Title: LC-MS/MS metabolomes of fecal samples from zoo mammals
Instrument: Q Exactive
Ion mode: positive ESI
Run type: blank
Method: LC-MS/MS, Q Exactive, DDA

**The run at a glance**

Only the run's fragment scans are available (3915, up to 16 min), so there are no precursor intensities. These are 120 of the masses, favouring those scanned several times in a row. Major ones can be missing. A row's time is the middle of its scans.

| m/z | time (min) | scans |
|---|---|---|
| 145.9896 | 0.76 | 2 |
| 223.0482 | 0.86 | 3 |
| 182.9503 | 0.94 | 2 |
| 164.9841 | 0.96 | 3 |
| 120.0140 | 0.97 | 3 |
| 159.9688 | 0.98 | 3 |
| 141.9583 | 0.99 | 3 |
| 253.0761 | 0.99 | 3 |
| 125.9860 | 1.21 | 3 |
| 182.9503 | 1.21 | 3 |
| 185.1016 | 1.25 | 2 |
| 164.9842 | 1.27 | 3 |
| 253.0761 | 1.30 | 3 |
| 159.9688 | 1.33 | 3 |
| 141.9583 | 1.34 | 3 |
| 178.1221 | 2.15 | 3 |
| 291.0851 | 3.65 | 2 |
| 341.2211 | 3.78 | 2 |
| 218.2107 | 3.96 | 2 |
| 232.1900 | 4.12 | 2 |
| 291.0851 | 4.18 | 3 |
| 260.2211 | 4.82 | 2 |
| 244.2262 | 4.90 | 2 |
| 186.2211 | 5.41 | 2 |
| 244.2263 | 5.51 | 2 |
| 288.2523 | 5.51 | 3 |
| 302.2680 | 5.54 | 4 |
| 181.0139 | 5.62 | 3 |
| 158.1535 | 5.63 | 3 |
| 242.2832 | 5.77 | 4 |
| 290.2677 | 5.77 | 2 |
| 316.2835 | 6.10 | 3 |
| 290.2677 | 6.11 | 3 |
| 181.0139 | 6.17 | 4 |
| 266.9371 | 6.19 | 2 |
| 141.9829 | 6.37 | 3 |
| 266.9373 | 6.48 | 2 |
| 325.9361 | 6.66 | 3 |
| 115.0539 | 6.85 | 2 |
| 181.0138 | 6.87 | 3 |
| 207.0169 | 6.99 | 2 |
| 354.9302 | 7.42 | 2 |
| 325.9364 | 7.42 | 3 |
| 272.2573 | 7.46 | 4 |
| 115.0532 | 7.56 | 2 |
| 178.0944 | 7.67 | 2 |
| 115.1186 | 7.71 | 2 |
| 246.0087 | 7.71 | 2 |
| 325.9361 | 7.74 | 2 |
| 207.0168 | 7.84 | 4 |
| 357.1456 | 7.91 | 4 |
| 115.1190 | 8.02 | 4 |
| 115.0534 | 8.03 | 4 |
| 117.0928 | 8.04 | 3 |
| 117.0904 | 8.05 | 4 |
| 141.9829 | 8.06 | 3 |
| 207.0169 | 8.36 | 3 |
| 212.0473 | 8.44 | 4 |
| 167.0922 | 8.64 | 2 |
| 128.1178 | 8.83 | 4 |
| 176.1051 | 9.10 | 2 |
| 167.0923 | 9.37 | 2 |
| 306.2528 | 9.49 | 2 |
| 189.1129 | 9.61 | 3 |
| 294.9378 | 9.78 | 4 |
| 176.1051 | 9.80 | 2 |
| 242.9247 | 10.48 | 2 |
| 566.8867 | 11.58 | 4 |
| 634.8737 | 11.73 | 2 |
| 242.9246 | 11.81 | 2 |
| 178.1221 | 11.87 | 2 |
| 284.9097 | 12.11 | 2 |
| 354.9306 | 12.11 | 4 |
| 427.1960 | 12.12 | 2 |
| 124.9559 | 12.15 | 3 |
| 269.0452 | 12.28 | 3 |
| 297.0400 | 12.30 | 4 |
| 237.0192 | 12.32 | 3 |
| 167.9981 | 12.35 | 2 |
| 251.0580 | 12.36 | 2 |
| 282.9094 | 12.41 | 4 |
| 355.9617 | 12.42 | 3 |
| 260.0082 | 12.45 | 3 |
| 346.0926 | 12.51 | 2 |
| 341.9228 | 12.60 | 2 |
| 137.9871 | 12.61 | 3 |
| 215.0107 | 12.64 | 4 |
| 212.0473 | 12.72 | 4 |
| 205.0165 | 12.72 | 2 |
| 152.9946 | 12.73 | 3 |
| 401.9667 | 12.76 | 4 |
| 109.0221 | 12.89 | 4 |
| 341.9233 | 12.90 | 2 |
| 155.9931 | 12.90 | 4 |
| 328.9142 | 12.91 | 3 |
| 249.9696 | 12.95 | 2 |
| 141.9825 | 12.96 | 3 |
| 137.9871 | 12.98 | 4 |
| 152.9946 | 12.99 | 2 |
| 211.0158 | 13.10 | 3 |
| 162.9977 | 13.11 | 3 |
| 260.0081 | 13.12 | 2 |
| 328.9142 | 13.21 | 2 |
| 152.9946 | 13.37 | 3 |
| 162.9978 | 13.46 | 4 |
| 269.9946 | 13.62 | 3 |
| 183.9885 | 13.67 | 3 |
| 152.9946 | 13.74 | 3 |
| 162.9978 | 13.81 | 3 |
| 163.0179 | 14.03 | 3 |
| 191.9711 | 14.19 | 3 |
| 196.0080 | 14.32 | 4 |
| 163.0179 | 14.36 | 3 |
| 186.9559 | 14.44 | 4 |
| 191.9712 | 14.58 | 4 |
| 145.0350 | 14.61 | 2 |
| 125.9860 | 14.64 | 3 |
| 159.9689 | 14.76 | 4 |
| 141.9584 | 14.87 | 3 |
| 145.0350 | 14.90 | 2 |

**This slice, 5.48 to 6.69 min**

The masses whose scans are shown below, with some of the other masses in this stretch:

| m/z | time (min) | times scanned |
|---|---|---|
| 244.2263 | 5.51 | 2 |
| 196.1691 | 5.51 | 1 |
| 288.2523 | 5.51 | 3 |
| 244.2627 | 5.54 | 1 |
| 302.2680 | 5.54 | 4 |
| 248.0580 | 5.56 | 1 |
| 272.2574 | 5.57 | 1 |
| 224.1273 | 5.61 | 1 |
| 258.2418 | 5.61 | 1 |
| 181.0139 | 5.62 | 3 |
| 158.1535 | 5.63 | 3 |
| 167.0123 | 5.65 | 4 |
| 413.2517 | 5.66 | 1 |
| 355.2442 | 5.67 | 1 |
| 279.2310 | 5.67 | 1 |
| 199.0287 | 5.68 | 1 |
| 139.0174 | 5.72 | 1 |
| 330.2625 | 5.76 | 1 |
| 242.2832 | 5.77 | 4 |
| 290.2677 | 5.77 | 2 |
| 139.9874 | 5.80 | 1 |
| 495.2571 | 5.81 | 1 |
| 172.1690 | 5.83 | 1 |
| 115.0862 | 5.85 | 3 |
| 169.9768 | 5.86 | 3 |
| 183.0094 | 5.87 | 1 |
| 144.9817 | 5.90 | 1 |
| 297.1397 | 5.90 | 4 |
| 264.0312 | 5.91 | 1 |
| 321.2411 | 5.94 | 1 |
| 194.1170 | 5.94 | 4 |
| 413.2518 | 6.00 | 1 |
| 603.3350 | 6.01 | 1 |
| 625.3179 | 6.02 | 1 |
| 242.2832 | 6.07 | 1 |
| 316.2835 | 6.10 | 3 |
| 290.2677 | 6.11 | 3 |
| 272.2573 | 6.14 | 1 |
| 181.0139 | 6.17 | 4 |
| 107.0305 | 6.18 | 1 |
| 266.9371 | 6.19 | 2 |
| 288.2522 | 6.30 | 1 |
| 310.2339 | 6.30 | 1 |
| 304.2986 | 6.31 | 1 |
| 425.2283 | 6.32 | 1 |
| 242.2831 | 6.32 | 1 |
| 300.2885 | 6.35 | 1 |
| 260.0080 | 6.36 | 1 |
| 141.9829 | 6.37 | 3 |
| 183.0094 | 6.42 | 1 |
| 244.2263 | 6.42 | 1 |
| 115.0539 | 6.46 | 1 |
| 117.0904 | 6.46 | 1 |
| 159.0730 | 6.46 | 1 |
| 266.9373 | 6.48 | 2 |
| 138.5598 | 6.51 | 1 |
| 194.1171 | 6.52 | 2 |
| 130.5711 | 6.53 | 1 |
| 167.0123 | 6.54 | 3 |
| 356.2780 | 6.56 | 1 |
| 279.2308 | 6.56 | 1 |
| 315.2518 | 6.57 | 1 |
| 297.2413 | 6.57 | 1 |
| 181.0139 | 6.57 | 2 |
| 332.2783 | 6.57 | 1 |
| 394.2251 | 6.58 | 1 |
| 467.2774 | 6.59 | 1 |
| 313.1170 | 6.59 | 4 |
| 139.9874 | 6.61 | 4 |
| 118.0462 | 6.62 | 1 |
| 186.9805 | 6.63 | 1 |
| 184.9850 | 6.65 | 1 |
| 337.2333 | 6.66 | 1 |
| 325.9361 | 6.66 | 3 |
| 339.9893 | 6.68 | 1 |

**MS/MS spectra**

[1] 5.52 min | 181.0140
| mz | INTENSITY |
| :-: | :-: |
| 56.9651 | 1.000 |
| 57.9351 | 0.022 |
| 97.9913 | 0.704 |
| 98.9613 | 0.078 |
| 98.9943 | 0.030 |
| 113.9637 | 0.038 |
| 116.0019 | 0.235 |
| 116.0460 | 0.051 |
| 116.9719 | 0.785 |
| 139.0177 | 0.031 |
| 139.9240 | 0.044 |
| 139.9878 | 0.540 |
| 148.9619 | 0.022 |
Likely inorganic or metal-containing ion. Confidence 0.80.

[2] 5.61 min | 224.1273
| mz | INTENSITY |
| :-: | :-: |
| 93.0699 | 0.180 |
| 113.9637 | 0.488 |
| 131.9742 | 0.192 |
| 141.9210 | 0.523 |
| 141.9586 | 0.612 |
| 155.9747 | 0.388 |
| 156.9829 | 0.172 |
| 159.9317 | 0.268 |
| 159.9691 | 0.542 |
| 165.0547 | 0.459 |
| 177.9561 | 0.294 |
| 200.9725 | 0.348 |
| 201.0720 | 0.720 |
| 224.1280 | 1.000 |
Ion formula probably C12H18NO3+. This spectrum alone may not be enough to confirm it. Some main peaks are unassigned, so the spectrum may be mixed.

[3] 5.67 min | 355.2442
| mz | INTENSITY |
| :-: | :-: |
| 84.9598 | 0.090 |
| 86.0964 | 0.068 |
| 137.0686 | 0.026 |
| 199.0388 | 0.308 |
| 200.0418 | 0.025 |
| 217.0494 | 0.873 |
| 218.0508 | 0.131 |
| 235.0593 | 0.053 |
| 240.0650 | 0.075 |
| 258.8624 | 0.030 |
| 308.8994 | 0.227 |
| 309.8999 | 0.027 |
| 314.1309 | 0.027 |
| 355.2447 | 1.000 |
Ion formula probably C18H36NaO5+. This ion alone may not settle the call. Some main peaks are unassigned, so the spectrum may be mixed.

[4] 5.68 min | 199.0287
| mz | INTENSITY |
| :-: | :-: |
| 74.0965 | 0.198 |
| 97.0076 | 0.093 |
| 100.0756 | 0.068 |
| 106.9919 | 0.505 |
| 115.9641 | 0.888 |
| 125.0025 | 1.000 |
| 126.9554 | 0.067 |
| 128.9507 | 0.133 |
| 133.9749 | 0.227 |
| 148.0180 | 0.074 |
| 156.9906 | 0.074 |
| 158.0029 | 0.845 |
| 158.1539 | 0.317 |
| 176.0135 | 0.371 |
No confident match or formula.

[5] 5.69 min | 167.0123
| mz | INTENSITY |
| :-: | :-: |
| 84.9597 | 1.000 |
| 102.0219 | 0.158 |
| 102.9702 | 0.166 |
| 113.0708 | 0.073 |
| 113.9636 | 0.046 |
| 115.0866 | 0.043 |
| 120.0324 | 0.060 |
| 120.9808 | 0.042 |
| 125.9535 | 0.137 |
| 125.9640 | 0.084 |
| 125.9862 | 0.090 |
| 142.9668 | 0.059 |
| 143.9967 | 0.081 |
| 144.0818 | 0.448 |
Reads as calcium adduct ion (CaC5H7N2O2+). Confidence 0.60.

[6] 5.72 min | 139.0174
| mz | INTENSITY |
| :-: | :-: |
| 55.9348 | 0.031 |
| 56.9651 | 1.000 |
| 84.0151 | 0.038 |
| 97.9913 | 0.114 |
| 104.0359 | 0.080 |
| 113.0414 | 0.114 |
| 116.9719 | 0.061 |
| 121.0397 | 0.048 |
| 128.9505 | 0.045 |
Reads as calcium adduct ion (CaC4H7N2O+). Confidence 0.92.

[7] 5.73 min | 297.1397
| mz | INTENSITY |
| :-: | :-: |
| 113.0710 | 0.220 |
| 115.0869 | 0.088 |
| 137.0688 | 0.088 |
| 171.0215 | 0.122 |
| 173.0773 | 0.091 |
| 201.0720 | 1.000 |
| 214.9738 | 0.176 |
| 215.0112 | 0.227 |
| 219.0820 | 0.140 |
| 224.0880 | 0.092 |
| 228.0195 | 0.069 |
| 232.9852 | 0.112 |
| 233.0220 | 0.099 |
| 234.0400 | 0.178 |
Low-mass fragments fit 115.0869 C5H11N2O+, 113.0710 C5H9N2O+.

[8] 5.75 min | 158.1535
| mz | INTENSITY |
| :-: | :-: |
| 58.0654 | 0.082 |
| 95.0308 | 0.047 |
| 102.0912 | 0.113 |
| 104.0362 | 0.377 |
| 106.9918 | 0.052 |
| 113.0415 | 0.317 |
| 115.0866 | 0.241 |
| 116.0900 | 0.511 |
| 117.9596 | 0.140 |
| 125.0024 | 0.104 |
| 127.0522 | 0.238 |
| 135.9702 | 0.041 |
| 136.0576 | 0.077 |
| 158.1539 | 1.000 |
Ion formula probably C9H20NO+. Some main peaks are unassigned, so the spectrum may be mixed.

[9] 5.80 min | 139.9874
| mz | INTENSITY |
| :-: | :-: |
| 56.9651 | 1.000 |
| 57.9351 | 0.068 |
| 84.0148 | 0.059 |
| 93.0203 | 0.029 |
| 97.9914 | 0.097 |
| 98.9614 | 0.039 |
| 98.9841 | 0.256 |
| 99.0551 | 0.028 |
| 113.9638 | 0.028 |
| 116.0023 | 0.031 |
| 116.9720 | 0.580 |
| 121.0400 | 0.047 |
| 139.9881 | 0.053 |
Likely inorganic or metal-containing ion. Confidence 0.80.

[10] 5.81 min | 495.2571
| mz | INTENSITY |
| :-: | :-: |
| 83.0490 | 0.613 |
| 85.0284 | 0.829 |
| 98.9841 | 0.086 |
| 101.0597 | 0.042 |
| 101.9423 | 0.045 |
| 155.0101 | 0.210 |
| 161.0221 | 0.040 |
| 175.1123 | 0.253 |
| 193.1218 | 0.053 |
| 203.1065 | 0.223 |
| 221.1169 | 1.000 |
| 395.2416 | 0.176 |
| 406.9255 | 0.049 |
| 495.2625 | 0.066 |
Low-mass fragments fit 85.0284 C4H5O2+, 83.0490 C5H7O+.

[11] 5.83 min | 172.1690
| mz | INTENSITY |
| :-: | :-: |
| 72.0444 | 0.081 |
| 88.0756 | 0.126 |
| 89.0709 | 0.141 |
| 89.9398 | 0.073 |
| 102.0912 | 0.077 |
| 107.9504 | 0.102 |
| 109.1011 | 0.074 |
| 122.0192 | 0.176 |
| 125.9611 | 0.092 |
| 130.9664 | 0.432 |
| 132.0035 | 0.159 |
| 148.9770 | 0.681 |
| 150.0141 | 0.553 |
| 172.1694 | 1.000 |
C10H22NO+; most likely C10H21NO as [M+H]+. No structure assigned. Some main peaks are unassigned, so the spectrum may be mixed.

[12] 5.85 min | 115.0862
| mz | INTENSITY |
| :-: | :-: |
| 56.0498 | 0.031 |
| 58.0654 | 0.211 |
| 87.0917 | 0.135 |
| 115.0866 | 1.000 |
C5H11N2O+; most likely C5H10N2O as [M+H]+. No structure assigned. Confidence 0.90.
Peak formulas, by exact mass:
  115.0866 precursor
  87.0917 C4H11N2+ loss of CO
  58.0654 C3H8N+ loss of C2H3NO
  56.0498 C3H6N+ loss of C2H5NO
Candidates for C5H10N2O [M+H]+, with the chance of each:
  1,3-Dimethyl-2-imidazolidinone, CN1CCN(C)C1=O (0.34)
  1-methylpiperazin-2-one, CN1CCNCC1=O (0.07)
  not listed (0.59)

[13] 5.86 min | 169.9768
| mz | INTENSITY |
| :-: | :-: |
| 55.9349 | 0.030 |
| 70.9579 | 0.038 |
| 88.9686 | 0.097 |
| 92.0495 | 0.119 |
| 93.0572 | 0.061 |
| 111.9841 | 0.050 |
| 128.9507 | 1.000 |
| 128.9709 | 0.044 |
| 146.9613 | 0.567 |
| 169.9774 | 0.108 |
Likely inorganic or metal-containing ion. Confidence 0.80.

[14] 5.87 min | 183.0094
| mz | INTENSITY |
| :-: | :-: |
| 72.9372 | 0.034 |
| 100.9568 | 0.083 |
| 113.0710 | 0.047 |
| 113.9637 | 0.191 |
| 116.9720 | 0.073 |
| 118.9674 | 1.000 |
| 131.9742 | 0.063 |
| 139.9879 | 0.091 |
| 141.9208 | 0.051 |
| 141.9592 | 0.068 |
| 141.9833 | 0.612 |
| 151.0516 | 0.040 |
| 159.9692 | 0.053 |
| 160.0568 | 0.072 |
Likely inorganic or metal-containing ion. Confidence 0.80.

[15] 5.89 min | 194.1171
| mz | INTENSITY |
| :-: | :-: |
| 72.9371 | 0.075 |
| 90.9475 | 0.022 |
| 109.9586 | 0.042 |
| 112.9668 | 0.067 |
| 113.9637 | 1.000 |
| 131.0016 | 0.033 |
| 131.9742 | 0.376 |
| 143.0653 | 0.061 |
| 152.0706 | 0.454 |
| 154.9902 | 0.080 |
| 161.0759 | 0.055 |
Ion formula C11H16NO2+; adduct and structure open. A better scan would help confirm this. Some main peaks are unassigned, so the spectrum may be mixed.

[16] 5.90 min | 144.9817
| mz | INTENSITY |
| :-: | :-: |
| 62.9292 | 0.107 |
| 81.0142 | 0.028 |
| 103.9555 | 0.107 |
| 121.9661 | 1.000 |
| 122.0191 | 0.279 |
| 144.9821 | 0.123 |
Likely inorganic or metal-containing ion. Confidence 0.80.

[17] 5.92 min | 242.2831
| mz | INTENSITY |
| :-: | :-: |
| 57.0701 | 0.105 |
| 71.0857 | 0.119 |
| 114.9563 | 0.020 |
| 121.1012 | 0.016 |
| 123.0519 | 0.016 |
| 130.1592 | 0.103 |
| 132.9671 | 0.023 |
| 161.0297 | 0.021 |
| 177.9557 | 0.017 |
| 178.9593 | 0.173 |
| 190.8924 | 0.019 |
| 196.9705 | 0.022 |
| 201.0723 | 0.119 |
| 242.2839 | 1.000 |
Ion formula C16H36N+; adduct and structure open.

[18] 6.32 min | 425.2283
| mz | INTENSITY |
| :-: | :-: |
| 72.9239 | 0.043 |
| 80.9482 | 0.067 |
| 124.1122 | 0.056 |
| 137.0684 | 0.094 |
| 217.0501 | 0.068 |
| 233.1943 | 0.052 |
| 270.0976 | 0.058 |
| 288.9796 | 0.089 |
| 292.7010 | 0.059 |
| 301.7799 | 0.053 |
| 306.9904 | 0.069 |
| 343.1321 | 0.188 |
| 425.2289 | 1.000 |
Ion formula probably C24H34NaO5+. A better scan would help confirm this.

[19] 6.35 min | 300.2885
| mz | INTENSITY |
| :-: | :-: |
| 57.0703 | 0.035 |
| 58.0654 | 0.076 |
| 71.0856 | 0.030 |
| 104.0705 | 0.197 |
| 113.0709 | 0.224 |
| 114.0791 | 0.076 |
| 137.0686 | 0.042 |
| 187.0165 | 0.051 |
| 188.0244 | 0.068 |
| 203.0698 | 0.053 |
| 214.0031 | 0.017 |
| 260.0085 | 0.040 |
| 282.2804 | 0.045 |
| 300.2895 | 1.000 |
Ion formula probably C18H38NO2+.

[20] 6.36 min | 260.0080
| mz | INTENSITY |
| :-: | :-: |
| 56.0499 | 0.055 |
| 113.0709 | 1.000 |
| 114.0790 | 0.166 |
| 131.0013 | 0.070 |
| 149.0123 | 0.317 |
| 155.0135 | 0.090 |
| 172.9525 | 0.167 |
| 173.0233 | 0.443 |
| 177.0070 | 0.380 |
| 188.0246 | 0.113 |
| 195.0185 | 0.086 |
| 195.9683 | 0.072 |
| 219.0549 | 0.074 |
Low-mass fragments fit 56.0499 C3H6N+.

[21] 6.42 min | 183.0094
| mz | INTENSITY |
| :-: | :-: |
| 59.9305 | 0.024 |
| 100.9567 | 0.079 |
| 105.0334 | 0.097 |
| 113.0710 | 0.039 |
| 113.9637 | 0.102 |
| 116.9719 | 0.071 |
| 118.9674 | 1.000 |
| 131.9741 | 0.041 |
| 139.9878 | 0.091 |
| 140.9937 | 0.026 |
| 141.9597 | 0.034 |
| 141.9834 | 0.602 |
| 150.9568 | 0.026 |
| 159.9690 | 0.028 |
Likely inorganic or metal-containing ion. Confidence 0.80.

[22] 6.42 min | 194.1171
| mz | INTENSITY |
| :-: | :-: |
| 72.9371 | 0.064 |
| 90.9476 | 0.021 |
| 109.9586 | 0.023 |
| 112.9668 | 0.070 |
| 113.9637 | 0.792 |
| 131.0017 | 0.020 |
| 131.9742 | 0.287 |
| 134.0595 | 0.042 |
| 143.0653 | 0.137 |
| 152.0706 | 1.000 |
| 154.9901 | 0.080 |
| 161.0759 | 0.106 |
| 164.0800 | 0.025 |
C11H16NO2+; most likely C11H15NO2 as [M+H]+. No structure assigned. Some main peaks are unassigned, so the spectrum may be mixed.

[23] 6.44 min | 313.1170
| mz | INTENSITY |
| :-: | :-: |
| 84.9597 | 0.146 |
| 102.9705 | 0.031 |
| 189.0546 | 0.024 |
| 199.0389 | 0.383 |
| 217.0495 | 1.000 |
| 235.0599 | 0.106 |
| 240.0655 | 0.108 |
Ranked ion formulas (unconfirmed): C17H17N2O4+, score 0.75. Top candidate: [M+H]+ of C17H16N2O4. Under C17H17N2O4+: fragment formulas: 240.0655 C14H10NO3+, 217.0495 C12H9O4+, 199.0389 C12H7O3+.

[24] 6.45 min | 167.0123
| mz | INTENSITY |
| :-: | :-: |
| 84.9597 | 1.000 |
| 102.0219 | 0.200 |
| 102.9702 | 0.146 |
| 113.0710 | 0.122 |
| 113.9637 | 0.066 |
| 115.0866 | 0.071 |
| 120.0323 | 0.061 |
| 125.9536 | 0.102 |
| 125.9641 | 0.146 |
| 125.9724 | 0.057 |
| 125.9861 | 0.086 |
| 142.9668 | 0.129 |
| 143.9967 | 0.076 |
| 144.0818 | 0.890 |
Reads as calcium adduct ion (CaC5H7N2O2+). Confidence 0.60.

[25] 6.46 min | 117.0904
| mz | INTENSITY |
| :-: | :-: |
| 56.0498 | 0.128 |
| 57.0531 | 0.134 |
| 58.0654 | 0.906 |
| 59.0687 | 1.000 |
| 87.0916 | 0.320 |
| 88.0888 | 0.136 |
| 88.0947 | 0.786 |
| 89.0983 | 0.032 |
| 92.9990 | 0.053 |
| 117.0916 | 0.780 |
Low-mass fragments fit 87.0916 C4H11N2+, 58.0654 C3H8N+, 56.0498 C3H6N+.

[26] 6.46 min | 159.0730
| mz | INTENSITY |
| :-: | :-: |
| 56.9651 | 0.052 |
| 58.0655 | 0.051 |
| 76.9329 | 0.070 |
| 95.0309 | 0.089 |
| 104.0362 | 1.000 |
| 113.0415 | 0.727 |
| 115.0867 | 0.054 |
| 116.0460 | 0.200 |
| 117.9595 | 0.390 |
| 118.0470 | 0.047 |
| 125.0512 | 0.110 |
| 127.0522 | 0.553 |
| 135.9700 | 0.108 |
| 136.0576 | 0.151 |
Low-mass fragments fit 58.0655 C3H8N+.

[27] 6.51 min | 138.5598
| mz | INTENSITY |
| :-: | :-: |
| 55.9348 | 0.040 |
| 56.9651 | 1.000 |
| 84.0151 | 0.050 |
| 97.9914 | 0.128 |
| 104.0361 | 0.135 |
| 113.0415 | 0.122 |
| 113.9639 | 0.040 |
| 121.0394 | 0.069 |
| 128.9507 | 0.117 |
Likely inorganic or metal-containing ion. A better scan would help confirm this. Confidence 0.78.

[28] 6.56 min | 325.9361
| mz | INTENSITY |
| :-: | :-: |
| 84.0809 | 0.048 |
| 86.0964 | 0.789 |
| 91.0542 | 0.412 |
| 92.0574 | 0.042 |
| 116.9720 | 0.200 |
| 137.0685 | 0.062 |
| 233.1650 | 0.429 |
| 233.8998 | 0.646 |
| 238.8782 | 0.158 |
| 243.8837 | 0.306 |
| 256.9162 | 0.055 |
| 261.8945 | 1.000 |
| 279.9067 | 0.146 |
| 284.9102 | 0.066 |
Likely inorganic or metal-containing ion. Confidence 0.80.

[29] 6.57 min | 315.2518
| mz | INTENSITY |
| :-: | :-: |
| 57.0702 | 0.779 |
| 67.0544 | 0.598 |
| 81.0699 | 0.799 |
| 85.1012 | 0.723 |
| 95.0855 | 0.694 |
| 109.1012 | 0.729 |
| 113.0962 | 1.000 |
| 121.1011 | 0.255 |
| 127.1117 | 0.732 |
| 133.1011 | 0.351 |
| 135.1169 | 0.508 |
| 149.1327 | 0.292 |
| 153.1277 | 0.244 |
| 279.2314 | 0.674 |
A weak lead: FA 18:1;O2, C18H34O4, [M+H]+. Confidence 0.67.
Peak formulas, by exact mass:
  279.2314 C18H31O2+ loss of 2 H2O
  153.1277 C10H17O+ loss of C8H18O3
  149.1327 C11H17+
  135.1169 C10H15+
  133.1011 C10H13+
  127.1117 C8H15O+ loss of C10H20O3
  121.1011 C9H13+
  113.0962 C7H13O+
  109.1012 C8H13+
  95.0855 C7H11+
  85.1012 C6H13+
  81.0699 C6H9+
  67.0544 C5H7+
  57.0702 C4H9+

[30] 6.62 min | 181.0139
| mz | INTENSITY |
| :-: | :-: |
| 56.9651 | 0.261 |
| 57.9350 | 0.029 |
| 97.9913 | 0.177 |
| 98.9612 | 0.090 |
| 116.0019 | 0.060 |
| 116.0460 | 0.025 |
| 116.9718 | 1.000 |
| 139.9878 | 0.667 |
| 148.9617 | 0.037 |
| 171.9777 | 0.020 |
Likely inorganic or metal-containing ion. Confidence 0.80.

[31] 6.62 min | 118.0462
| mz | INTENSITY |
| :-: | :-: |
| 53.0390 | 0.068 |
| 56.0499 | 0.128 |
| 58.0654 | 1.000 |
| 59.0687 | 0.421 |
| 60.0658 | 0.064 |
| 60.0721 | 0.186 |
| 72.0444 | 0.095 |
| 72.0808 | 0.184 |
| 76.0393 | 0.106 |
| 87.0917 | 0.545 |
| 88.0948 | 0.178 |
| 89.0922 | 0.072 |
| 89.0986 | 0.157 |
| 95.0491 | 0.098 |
Unassigned.

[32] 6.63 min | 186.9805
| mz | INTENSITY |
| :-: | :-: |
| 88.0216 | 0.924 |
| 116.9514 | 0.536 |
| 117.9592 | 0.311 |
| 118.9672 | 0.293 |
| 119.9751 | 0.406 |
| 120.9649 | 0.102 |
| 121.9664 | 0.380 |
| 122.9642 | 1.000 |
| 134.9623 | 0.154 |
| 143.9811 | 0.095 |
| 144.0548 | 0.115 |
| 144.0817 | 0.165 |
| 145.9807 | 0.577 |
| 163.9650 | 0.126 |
Likely inorganic or metal-containing ion. Confidence 0.80.

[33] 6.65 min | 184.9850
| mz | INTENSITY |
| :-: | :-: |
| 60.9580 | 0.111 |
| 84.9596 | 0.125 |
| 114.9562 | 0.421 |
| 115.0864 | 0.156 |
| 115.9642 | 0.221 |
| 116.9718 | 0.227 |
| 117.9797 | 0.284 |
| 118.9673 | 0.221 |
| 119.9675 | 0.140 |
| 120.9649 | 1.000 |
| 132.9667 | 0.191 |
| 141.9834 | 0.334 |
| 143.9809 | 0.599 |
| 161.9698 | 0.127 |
Likely inorganic or metal-containing ion. Confidence 0.80.

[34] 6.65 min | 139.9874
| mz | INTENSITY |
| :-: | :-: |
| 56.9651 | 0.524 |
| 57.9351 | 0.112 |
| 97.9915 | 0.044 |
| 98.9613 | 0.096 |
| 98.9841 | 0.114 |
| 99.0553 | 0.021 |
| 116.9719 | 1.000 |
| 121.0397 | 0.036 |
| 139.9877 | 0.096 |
Likely inorganic or metal-containing ion. Confidence 0.80.

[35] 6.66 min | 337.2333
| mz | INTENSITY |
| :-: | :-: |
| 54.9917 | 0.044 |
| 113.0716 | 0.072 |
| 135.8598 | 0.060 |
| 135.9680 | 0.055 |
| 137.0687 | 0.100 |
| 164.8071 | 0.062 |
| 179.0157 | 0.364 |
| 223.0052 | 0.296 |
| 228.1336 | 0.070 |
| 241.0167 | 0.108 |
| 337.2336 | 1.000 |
Ion formula probably C18H34NaO4+. This ion alone may not settle the call.

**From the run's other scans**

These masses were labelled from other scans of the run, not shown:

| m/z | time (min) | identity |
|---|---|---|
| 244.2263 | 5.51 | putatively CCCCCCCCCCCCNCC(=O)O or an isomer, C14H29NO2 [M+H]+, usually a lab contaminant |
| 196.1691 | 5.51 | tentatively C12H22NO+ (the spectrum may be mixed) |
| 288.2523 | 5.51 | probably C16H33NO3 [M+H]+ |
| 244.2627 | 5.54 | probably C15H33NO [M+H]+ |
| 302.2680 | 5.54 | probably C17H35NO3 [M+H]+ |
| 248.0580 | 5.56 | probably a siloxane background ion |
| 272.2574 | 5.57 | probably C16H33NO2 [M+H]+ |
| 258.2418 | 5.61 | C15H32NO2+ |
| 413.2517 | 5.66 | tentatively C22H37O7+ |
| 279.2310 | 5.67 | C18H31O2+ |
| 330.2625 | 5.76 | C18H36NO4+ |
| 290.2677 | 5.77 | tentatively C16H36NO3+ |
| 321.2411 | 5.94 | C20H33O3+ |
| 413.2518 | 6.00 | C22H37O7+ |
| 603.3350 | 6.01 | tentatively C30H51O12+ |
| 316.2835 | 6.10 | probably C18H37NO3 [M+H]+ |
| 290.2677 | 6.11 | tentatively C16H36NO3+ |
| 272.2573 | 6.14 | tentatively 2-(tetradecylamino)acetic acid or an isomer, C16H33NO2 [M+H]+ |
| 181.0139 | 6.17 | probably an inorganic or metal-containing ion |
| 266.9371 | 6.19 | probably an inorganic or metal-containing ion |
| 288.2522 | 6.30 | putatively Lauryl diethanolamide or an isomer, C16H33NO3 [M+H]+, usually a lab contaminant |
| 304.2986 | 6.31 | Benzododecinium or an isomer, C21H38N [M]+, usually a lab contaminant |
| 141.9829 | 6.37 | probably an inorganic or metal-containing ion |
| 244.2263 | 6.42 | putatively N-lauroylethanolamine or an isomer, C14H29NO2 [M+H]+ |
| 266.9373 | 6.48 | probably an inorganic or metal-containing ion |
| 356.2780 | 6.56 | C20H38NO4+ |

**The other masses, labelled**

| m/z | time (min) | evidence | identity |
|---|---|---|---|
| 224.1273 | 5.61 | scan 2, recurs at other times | tentatively C12H18NO3+ (the spectrum may be mixed) (perhaps background, or a peak's tail) |
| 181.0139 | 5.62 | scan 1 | probably an inorganic or metal-containing ion |
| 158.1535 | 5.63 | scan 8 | tentatively C9H20NO+ (the spectrum may be mixed) |
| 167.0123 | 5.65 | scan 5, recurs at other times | probably a calcium adduct ion (perhaps background, or a peak's tail) |
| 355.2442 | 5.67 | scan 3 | tentatively C18H36NaO5+ (the spectrum may be mixed) |
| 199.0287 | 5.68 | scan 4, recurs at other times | not assigned (perhaps background, or a peak's tail) |
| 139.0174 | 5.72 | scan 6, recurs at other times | probably a calcium adduct ion (perhaps background, or a peak's tail) |
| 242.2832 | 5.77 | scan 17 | probably C16H36N+ |
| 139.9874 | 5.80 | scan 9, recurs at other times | probably an inorganic or metal-containing ion (perhaps background, or a peak's tail) |
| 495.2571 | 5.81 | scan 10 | not assigned |
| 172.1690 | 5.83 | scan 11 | probably C10H21NO [M+H]+ (the spectrum may be mixed) |
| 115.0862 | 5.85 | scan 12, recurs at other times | probably C5H10N2O [M+H]+ (perhaps background, or a peak's tail) |
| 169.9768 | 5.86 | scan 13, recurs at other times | probably an inorganic or metal-containing ion (perhaps background, or a peak's tail) |
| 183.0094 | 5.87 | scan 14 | probably an inorganic or metal-containing ion |
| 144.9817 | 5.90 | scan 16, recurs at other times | probably an inorganic or metal-containing ion (perhaps background, or a peak's tail) |
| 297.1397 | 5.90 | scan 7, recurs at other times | not assigned (perhaps background, or a peak's tail) |
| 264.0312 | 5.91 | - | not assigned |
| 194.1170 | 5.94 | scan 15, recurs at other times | probably C11H16NO2+ (the spectrum may be mixed) (perhaps background, or a peak's tail) |
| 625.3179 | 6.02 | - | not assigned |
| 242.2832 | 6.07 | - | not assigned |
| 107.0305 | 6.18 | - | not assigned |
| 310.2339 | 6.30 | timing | probably [M+Na]+ of the molecule that gives 288.2522 (putatively Lauryl diethanolamide or an isomer), usually a lab contaminant |
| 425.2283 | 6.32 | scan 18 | tentatively C24H34NaO5+ |
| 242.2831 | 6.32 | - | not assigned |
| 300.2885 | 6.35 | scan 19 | tentatively C18H38NO2+ |
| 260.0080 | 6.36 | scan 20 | not assigned |
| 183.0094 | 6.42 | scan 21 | probably an inorganic or metal-containing ion |
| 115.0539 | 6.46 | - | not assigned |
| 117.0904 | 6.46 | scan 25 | not assigned |
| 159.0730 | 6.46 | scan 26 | not assigned |
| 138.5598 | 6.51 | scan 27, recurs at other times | probably an inorganic or metal-containing ion (perhaps background, or a peak's tail) |
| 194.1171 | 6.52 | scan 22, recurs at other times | probably C11H15NO2 [M+H]+ (the spectrum may be mixed) (perhaps background, or a peak's tail) |
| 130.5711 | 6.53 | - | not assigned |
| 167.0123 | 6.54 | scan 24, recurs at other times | probably a calcium adduct ion (perhaps background, or a peak's tail) |
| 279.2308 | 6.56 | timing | probably [M+H-2H2O]+ of the molecule that gives 315.2518 (tentatively FA 18:1;O2) |
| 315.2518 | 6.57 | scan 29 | tentatively FA 18:1;O2, C18H34O4 [M+H]+ |
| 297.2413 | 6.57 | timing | probably [M+H-H2O]+ of the molecule that gives 315.2518 (tentatively FA 18:1;O2) |
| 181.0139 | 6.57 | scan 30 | probably an inorganic or metal-containing ion |
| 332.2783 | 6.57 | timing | probably [M+NH4]+ of the molecule that gives 315.2518 (tentatively FA 18:1;O2) |
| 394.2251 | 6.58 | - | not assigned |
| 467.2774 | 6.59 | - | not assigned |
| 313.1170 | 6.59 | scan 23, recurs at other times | not assigned (perhaps background, or a peak's tail) |
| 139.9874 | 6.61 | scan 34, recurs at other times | probably an inorganic or metal-containing ion (perhaps background, or a peak's tail) |
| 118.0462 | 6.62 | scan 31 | not assigned |
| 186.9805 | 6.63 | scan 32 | probably an inorganic or metal-containing ion |
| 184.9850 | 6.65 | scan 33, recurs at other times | probably an inorganic or metal-containing ion (perhaps background, or a peak's tail) |
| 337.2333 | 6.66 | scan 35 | tentatively C18H34NaO4+ |
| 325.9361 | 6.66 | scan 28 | probably an inorganic or metal-containing ion |
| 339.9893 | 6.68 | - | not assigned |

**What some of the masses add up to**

- At 6.30 min, 2 masses probably come from one molecule, putatively Lauryl diethanolamide or an isomer (C16H33NO3), usually a lab contaminant: 288.2522 [M+H]+ and 310.2339 [M+Na]+.
- At 6.57 min, 4 masses probably come from one molecule, tentatively FA 18:1;O2 (C18H34O4): 315.2518 [M+H]+, 332.2783 [M+NH4]+, 297.2413 [M+H-H2O]+ and 279.2308 [M+H-2H2O]+.